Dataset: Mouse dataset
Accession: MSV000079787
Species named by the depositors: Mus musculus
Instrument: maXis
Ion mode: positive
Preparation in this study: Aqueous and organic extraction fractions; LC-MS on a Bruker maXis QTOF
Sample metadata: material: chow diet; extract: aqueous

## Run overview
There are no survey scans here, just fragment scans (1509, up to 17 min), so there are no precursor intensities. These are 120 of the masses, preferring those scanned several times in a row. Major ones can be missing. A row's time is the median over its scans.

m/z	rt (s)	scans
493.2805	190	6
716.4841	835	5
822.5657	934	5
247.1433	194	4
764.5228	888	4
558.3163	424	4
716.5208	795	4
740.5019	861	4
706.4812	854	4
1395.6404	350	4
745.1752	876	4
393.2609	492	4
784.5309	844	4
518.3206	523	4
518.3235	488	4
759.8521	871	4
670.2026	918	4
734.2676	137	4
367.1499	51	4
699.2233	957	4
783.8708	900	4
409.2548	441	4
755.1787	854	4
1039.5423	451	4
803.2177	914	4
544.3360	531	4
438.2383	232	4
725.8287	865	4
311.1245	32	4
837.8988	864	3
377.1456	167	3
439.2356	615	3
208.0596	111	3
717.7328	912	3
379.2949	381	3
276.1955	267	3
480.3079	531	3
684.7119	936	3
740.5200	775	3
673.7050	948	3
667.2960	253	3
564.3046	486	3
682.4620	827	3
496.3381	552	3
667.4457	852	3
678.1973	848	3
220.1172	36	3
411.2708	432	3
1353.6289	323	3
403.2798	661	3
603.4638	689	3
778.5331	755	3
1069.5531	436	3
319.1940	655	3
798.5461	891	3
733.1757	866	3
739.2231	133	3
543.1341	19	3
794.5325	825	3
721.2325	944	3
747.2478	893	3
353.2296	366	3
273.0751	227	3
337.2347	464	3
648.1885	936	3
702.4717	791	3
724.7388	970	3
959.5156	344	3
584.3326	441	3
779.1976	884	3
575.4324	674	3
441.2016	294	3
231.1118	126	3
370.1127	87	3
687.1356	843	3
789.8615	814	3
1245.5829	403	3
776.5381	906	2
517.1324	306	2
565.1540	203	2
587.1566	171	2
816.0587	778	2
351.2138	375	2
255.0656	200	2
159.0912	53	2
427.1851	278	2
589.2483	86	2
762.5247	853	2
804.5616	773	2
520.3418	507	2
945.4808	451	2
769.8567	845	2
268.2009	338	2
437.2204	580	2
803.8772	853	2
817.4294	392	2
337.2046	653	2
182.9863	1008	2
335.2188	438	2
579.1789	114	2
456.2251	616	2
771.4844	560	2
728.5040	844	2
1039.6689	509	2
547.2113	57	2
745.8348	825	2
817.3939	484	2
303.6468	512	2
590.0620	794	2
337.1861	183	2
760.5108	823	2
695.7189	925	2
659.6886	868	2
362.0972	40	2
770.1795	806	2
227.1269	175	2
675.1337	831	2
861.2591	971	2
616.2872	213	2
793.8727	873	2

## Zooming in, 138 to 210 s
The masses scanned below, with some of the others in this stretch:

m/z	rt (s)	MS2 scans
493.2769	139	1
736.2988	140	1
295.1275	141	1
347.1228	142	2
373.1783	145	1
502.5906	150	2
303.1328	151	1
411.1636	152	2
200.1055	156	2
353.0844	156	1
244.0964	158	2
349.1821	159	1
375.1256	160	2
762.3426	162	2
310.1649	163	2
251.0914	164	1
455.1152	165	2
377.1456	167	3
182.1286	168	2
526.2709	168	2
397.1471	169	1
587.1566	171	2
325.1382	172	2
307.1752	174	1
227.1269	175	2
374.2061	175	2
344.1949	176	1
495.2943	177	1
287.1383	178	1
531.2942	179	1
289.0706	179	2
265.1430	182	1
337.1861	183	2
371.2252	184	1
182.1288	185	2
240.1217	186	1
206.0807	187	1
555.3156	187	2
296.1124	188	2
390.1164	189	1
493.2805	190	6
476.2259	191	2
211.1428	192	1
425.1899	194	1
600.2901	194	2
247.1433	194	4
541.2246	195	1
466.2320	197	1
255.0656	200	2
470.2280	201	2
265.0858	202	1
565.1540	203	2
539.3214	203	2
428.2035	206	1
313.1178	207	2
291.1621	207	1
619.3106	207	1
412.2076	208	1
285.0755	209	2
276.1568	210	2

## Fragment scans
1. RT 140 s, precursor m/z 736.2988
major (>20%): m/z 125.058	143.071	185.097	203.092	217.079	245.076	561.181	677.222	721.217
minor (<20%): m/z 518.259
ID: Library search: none. No formula scored well. Precursor loses C3H9N to 677.222. By mass alone: 143.071 C7H11O3+.

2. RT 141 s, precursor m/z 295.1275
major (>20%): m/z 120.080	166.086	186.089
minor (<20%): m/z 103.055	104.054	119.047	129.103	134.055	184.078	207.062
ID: Ion formula probably C14H19N2O5+. A better scan would help confirm this.

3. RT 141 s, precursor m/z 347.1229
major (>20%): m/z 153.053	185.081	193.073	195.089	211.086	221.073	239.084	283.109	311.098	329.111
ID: [M+H]+ of C17H18N2O6; best candidate, uncertain: Nifedipine, COC(=O)C1=C(C)NC(C)=C(C(=O)OC)C1c1ccccc1[N+](=O)[O-]. Likely class: Pyridines and derivatives.
Structure candidates for C17H18N2O6 [M+H]+, most likely first: Nifedipine, COC(=O)C1=C(C)NC(C)=C(C(=O)OC)C1c1ccccc1[N+](=O)[O-] (0.64); COC(=O)C1=C(C)NC(c2ccccc2[N+](=O)[O-])C(C(=O)OC)=C1C (0.03); not listed (0.33)
Assigned peaks: 153.053: C8H9O3+; 185.081: C9H13O4+; 193.073: C10H11NO3+•; 195.089: C10H13NO3+•; 211.086: C13H11N2O+; 283.109: C16H15N2O3+ loss of CH2O2 + H2O; 329.111: C17H17N2O5+ loss of H2O

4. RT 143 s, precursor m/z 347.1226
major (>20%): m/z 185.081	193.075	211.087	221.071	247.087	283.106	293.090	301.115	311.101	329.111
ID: Likely formula C17H18N2O6 ([M+H]+, ion C17H19N2O6+).
Assigned peaks: 185.081: C9H13O4+; 193.075: C13H9N2+; 211.087: C13H11N2O+; 221.071: C14H9N2O+; 247.087: C16H11N2O+; 283.106: C16H15N2O3+ loss of CH2O2 + H2O; 293.090: C17H13N2O3+ loss of 3 H2O; 301.115: C16H17N2O4+ loss of CH2O2; 311.101: C17H15N2O4+ loss of 2 H2O; 329.111: C17H17N2O5+ loss of H2O

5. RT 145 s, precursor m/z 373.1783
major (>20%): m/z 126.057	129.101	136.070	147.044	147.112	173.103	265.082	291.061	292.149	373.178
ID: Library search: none. No formula scored well. By mass alone: 147.112 C6H15N2O2+.

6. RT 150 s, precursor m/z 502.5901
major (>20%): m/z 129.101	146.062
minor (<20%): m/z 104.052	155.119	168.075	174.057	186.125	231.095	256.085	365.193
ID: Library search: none. No formula scored well.

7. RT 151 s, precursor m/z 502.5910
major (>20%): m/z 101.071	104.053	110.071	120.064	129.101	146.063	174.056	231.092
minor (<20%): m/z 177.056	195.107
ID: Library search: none. No formula scored well. By mass alone: 120.064 C4H10NO3+, 101.071 C4H9N2O+.

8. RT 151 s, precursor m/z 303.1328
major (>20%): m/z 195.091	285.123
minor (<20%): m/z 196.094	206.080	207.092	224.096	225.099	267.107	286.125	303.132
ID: [M+H]+ of C16H18N2O4; best candidate, uncertain: Aspergillspin B, OCC(O)C(O)CC(O)c1nccc2c1[nH]c1ccccc12. Likely class: Harmala alkaloids.
Structure candidates for C16H18N2O4 [M+H]+, most likely first: Aspergillspin B, OCC(O)C(O)CC(O)c1nccc2c1[nH]c1ccccc12 (0.60); not listed (0.40)
Assigned peaks: 195.091: C13H11N2+; 206.080: C11H12NO3+ loss of C5H7NO; 207.092: C14H11N2+; 285.123: C16H17N2O3+ loss of H2O; 303.132: C16H19N2O4+ precursor

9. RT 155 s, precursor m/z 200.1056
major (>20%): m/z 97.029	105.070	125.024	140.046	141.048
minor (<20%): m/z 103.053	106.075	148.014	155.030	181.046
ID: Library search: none. No formula scored well. By mass alone: 105.070 C8H9+.

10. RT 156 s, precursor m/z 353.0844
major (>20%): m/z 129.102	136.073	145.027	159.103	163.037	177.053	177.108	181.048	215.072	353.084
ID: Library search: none. No formula scored well. Precursor loses C6H8O6 to 177.053.

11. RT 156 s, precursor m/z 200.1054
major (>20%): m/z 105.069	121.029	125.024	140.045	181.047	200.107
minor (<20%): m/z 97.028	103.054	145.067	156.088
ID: Ion formula probably C13H14NO+. The call may need more than this one scan. Much of the strong signal is not assigned to this ion.

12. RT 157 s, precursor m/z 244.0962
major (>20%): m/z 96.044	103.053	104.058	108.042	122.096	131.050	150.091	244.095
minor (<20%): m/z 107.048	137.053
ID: Ion formula probably C14H14NO3+.

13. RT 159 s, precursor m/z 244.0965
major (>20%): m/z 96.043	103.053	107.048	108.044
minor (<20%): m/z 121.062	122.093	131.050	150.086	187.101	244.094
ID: Likely formula C14H13NO3 ([M+H]+, ion C14H14NO3+).
Assigned peaks: 103.053: C8H7+; 108.044: C6H6NO+; 244.094: C14H14NO3+ precursor

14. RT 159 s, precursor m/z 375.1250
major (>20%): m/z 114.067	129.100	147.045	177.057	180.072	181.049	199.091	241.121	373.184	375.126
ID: Ion formula probably C14H24NaO10+. The call may need more than this one scan. Much of the strong signal is not assigned to this ion.

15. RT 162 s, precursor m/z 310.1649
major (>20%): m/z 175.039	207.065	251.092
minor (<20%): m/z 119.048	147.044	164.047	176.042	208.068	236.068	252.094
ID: C16H24NO5, seen as [M]+. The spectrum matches Sinapine, COc1cc(C=CC(=O)OCC[N+](C)(C)C)cc(OC)c1O (MSI level 2). Class: Cinnamic acids and derivatives.
Assigned peaks: 119.048: C8H7O+; 147.044: C9H7O2+ coumaroyl acylium; 207.065: C11H11O4+ from *C(=O)C=Cc1cc(OC)c(O)c(OC)c1; 251.092: C13H15O5+ from *CCOC(=O)C=Cc1cc(OC)c(O)c(OC)c1

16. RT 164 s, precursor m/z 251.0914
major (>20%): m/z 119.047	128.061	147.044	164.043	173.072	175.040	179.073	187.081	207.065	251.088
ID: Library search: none. No formula scored well.

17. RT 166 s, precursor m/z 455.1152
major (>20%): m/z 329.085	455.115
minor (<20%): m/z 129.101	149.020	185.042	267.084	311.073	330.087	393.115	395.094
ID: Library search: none. No formula scored well. Precursor loses C2H4O2 to 395.094.

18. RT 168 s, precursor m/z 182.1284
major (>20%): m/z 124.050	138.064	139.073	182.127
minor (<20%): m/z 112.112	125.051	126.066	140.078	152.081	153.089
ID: Ion formula probably C9H16N3O+. The call may need more than this one scan.
Assigned peaks: 112.112: C7H14N+ loss of C2H2N2O; 124.050: C5H6N3O+ loss of C4H10; 126.066: C5H8N3O+ loss of C4H8; 139.073: C6H9N3O+•; 152.081: C7H10N3O+ loss of C2H6; 153.089: C7H11N3O+•; 182.127: C9H16N3O+ precursor

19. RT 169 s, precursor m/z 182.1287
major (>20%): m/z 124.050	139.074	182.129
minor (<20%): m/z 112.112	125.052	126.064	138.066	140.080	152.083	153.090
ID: Ion formula probably C9H16N3O+. The call may need more than this one scan.
Assigned peaks: 112.112: C7H14N+ loss of C2H2N2O; 124.050: C5H6N3O+ loss of C4H10; 138.066: C6H8N3O+ loss of C3H8; 139.074: C6H9N3O+•; 182.129: C9H16N3O+ precursor

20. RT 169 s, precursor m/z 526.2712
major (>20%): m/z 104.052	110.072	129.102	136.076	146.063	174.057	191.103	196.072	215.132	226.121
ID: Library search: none. No formula scored well. By mass alone: 136.076 C8H10NO+.

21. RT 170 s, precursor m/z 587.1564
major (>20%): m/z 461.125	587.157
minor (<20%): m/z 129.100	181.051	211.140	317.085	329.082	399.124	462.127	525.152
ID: [M+Na]+ of C23H32O16; a weak lead is Cc1occc(=O)c1OC1OC(COC(=O)CC(C)(O)CC(=O)O)C(O)C(O)C1OC1OCC(O)(CO)C1O or something close to it. Likely class: Saccharolipids.
Assigned peaks: 329.082: C12H18NaO9+; 399.124: C16H24NaO10+; 587.157: C23H32NaO16+ precursor

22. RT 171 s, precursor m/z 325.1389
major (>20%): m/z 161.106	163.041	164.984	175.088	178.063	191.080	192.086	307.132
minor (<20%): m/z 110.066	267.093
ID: Ion formula probably C15H21N2O6+.

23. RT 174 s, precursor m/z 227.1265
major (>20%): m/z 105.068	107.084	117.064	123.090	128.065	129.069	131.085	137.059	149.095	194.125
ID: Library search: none. No formula scored well.

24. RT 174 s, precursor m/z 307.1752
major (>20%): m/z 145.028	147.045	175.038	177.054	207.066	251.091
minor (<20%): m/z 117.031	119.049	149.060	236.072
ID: Ion formula C15H23N4O3+; adduct and structure open.

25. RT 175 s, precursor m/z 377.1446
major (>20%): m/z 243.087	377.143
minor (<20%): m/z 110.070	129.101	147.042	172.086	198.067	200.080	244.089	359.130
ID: Likely Riboflavin, Cc1cc2nc3c(=O)[nH]c(=O)nc-3n(CC(O)C(O)C(O)CO)c2cc1C (C17H20N4O6, [M+H]+). Likely class: Pteridines and derivatives.
Structure candidates for C17H20N4O6 [M+H]+, most likely first: Riboflavin, Cc1cc2nc3c(=O)[nH]c(=O)nc-3n(CC(O)C(O)C(O)CO)c2cc1C (0.88); not listed (0.12)
Assigned peaks: 110.070: C5H8N3+; 129.101: C6H13N2O+; 172.086: C10H10N3+; 200.080: C8H12N2O4+•; 377.143: C17H21N4O6+ precursor

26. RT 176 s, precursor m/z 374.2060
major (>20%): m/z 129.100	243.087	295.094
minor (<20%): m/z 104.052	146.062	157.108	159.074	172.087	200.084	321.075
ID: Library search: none. No formula scored well.

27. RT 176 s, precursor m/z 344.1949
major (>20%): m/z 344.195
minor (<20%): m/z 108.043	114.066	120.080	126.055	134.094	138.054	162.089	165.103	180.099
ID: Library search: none. No formula scored well. By mass alone: 126.055 C6H8NO2+, 120.080 C8H10N+.

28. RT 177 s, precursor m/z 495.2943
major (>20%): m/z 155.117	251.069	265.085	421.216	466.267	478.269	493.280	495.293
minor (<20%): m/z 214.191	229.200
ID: Likely formula C28H38N4O4 ([M+H]+, ion C28H39N4O4+). A better scan would help confirm this.
Structure candidates for C28H38N4O4 [M+H]+, most likely first: O=C1CC2NCCCNCCCCN(CCCN1)C(=O)CCc1ccc(O)c(c1)Oc1ccc2cc1 (in silico) (0.10); not listed (0.90)
Assigned peaks: 155.117: C8H15N2O+; 214.191: C11H24N3O+; 251.069: C16H11O3+; 265.085: C17H13O3+; 466.267: C27H36N3O4+ loss of CH3N; 478.269: C28H36N3O4+ loss of NH3; 495.293: C28H39N4O4+ precursor

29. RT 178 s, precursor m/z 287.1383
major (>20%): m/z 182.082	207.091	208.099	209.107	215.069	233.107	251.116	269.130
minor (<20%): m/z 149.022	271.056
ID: Likely formula C16H18N2O3 ([M+H]+, ion C16H19N2O3+). Likely class: Harmala alkaloids.
Structure candidates for C16H18N2O3 [M+H]+, most likely first: 5-(9H-pyrido[3,4-b]indol-1-yl)pentane-1,2,5-triol, OCC(O)CCC(O)c1nccc2c1[nH]c1ccccc12 (in silico) (0.07); CC(C(O)CO)C(O)c1nccc2c1[nH]c1ccccc12 (in silico) (0.05); OCC(O)C(O)CCc1nccc2c1[nH]c1ccccc12 (in silico) (0.03); not listed (0.85)
Assigned peaks: 149.022: C8H5O3+; 207.091: C14H11N2+; 208.099: C14H12N2+•; 209.107: C14H13N2+ loss of C2H6O3; 215.069: C13H11O3+ loss of C3H8N2; 233.107: C16H13N2+ loss of 3 H2O; 251.116: C16H15N2O+ loss of 2 H2O

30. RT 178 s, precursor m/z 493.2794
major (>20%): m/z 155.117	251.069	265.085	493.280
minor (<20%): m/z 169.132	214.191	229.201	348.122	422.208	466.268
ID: Likely formula C28H36N4O4 ([M+H]+, ion C28H37N4O4+).
Structure candidates for C28H36N4O4 [M+H]+, most likely first: O=C1CC2NCCCNCCCCN(CCCN1)C(=O)C=Cc1ccc(O)c(c1)Oc1ccc2cc1 (0.18); O=C1C2c3cc(ccc3OC2c2ccc(O)cc2)C2CC(O)=NCCCN1CCCCNCCCN2 (0.14); O=C1CC2NCCCNCCCCN(CCCN1)C(=O)C1c3c(cccc32)OC1c1ccc(O)cc1 (0.05); not listed (0.63)
Assigned peaks: 155.117: C8H15N2O+; 169.132: C9H17N2O+; 214.191: C11H24N3O+; 229.201: C11H25N4O+; 251.069: C16H11O3+; 265.085: C17H13O3+; 348.122: C21H18NO4+; 422.208: C24H28N3O4+ loss of C4H9N; 466.268: C27H36N3O4+ loss of HCN; 493.280: C28H37N4O4+ precursor

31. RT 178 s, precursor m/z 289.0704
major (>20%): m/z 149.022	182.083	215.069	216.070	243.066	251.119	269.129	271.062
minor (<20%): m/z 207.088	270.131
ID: [M+H]+ of C15H12O6; a weak lead is Dihydrokaempferol, O=C1c2c(O)cc(O)cc2OC(c2ccc(O)cc2)C1O or something close to it.

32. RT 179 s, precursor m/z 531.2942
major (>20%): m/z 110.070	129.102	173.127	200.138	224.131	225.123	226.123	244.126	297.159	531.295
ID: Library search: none. No formula scored well. By mass alone: 110.070 C5H8N3+.

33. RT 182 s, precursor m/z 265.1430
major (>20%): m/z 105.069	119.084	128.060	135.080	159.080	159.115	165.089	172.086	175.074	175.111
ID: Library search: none. No formula scored well. By mass alone: 135.080 C9H11O+, 105.069 C8H9+.

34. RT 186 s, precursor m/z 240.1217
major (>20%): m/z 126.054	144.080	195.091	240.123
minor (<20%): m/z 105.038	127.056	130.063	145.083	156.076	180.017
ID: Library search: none. No formula scored well.

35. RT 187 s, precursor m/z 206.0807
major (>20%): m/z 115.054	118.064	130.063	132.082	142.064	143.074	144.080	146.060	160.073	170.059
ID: Ion formula probably C11H12NO3+. The call may need more than this one scan.

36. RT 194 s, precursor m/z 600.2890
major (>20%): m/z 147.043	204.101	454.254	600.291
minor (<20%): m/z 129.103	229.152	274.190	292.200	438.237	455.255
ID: Likely formula C31H41N3O9 ([M+H]+, ion C31H42N3O9+).
Assigned peaks: 129.103: C6H13N2O+; 147.043: C9H7O2+; 204.101: C12H14NO2+; 274.190: C16H24N3O+; 292.200: C16H26N3O2+; 438.237: C25H32N3O4+; 600.291: C31H42N3O9+ precursor

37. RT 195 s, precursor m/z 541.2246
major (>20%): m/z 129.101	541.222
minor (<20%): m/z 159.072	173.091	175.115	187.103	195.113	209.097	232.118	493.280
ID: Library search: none. No formula scored well. By mass alone: 173.091 C7H13N2O3+.

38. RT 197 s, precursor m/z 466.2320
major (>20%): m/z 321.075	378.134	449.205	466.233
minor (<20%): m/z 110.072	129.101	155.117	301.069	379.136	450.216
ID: Ion formula probably C26H32N3O5+.
Assigned peaks: 110.072: C5H8N3+; 129.101: C6H13N2O+; 155.117: C8H15N2O+; 301.069: C14H11N3O5+•; 321.075: C19H13O5+; 378.134: C22H20NO5+ loss of C4H12N2; 449.205: C26H29N2O5+ loss of NH3; 450.216: C26H30N2O5+•; 466.233: C26H32N3O5+ precursor

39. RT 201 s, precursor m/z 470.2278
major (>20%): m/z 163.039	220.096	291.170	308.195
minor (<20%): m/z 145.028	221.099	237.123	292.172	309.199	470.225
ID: [M+H]+ of C25H31N3O6; a weak lead is NCCCN(CCCCNC(=O)C=Cc1ccc(O)c(O)c1)C(=O)C=Cc1ccc(O)c(O)c1 or something close to it.
Assigned peaks: 145.028: C9H5O2+; 163.039: C9H7O3+; 220.096: C12H14NO3+; 237.123: C12H17N2O3+; 291.170: C16H23N2O3+; 308.195: C16H26N3O3+; 470.225: C25H32N3O6+ precursor

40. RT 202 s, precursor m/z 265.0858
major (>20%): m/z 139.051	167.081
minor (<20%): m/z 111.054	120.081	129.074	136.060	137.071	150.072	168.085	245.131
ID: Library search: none. No formula scored well. By mass alone: 120.081 C8H10N+, 111.054 C5H7N2O+.

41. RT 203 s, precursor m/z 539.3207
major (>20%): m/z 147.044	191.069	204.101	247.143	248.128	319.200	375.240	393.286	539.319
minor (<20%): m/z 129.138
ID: Likely formula C30H42N4O5 ([M+H]+, ion C30H43N4O5+).
Structure candidates for C30H42N4O5 [M+H]+, most likely first: COc1ccc(C=CC(=O)N2CCCCNCCCNC(c3ccc(O)cc3)CC(=O)NCCC2)cc1OC (in silico) (0.13); not listed (0.87)
Assigned peaks: 129.138: C7H17N2+; 147.044: C9H7O2+; 191.069: C11H11O3+; 204.101: C12H14NO2+; 247.143: C14H19N2O2+; 248.128: C14H18NO3+; 319.200: C18H27N2O3+; 539.319: C30H43N4O5+ precursor

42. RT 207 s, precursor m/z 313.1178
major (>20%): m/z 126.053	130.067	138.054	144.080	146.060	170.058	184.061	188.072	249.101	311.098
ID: Ion formula probably C17H17N2O4+. A better scan would help confirm this.

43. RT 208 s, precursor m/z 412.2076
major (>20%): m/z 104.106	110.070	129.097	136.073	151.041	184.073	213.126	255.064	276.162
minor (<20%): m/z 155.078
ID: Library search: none. No formula scored well. By mass alone: 110.070 C5H8N3+, 104.106 C5H14NO+.

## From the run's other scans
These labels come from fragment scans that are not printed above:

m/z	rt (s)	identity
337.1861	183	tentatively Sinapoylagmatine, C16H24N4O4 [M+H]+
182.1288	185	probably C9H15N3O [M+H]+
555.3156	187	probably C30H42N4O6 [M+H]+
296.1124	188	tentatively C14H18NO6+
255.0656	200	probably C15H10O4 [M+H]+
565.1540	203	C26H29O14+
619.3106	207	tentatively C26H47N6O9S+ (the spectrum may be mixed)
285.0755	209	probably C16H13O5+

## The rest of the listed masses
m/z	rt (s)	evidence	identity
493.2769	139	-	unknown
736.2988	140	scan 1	unknown
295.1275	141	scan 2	tentatively C14H19N2O5+
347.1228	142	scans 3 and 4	tentatively Nifedipine, C17H18N2O6 [M+H]+
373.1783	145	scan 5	unknown
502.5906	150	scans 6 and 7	unknown
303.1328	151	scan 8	tentatively Aspergillspin B, C16H18N2O4 [M+H]+
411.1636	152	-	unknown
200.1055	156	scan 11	tentatively C13H14NO+ (the spectrum may be mixed)
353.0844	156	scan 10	unknown
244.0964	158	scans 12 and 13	probably C14H13NO3 [M+H]+
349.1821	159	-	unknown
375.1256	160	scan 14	tentatively C14H24NaO10+ (the spectrum may be mixed)
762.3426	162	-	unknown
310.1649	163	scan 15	putatively Sinapine, C16H24NO5 [M]+
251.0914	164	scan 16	unknown
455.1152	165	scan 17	unknown
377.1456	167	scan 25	likely Riboflavin, C17H20N4O6 [M+H]+
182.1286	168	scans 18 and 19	tentatively C9H16N3O+
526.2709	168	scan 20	unknown
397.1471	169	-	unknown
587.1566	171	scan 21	tentatively Cc1occc(=O)c1OC1OC(COC(=O)CC(C)(O)CC(=O)O)C(O)C(O)C1OC1OCC(O)(CO)C1O or an isomer, C23H32O16 [M+Na]+
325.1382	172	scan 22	tentatively C15H21N2O6+
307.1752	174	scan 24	probably C15H23N4O3+
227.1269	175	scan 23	unknown
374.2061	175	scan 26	unknown
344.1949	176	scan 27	unknown
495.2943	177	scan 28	probably C28H38N4O4 [M+H]+
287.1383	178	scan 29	probably C16H18N2O3 [M+H]+
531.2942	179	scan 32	unknown
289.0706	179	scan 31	tentatively Dihydrokaempferol or an isomer, C15H12O6 [M+H]+
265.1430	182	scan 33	unknown
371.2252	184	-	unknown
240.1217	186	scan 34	unknown
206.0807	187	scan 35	tentatively C11H12NO3+
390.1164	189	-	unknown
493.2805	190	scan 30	probably C28H36N4O4 [M+H]+
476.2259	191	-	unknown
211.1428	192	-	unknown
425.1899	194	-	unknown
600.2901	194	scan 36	probably C31H41N3O9 [M+H]+
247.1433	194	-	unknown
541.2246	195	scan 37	unknown
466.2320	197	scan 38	tentatively C26H32N3O5+
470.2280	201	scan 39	tentatively NCCCN(CCCCNC(=O)C=Cc1ccc(O)c(O)c1)C(=O)C=Cc1ccc(O)c(O)c1 or an isomer, C25H31N3O6 [M+H]+
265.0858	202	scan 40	unknown
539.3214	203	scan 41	probably C30H42N4O5 [M+H]+
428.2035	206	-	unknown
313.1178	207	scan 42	tentatively C17H17N2O4+
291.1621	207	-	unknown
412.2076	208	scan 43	unknown
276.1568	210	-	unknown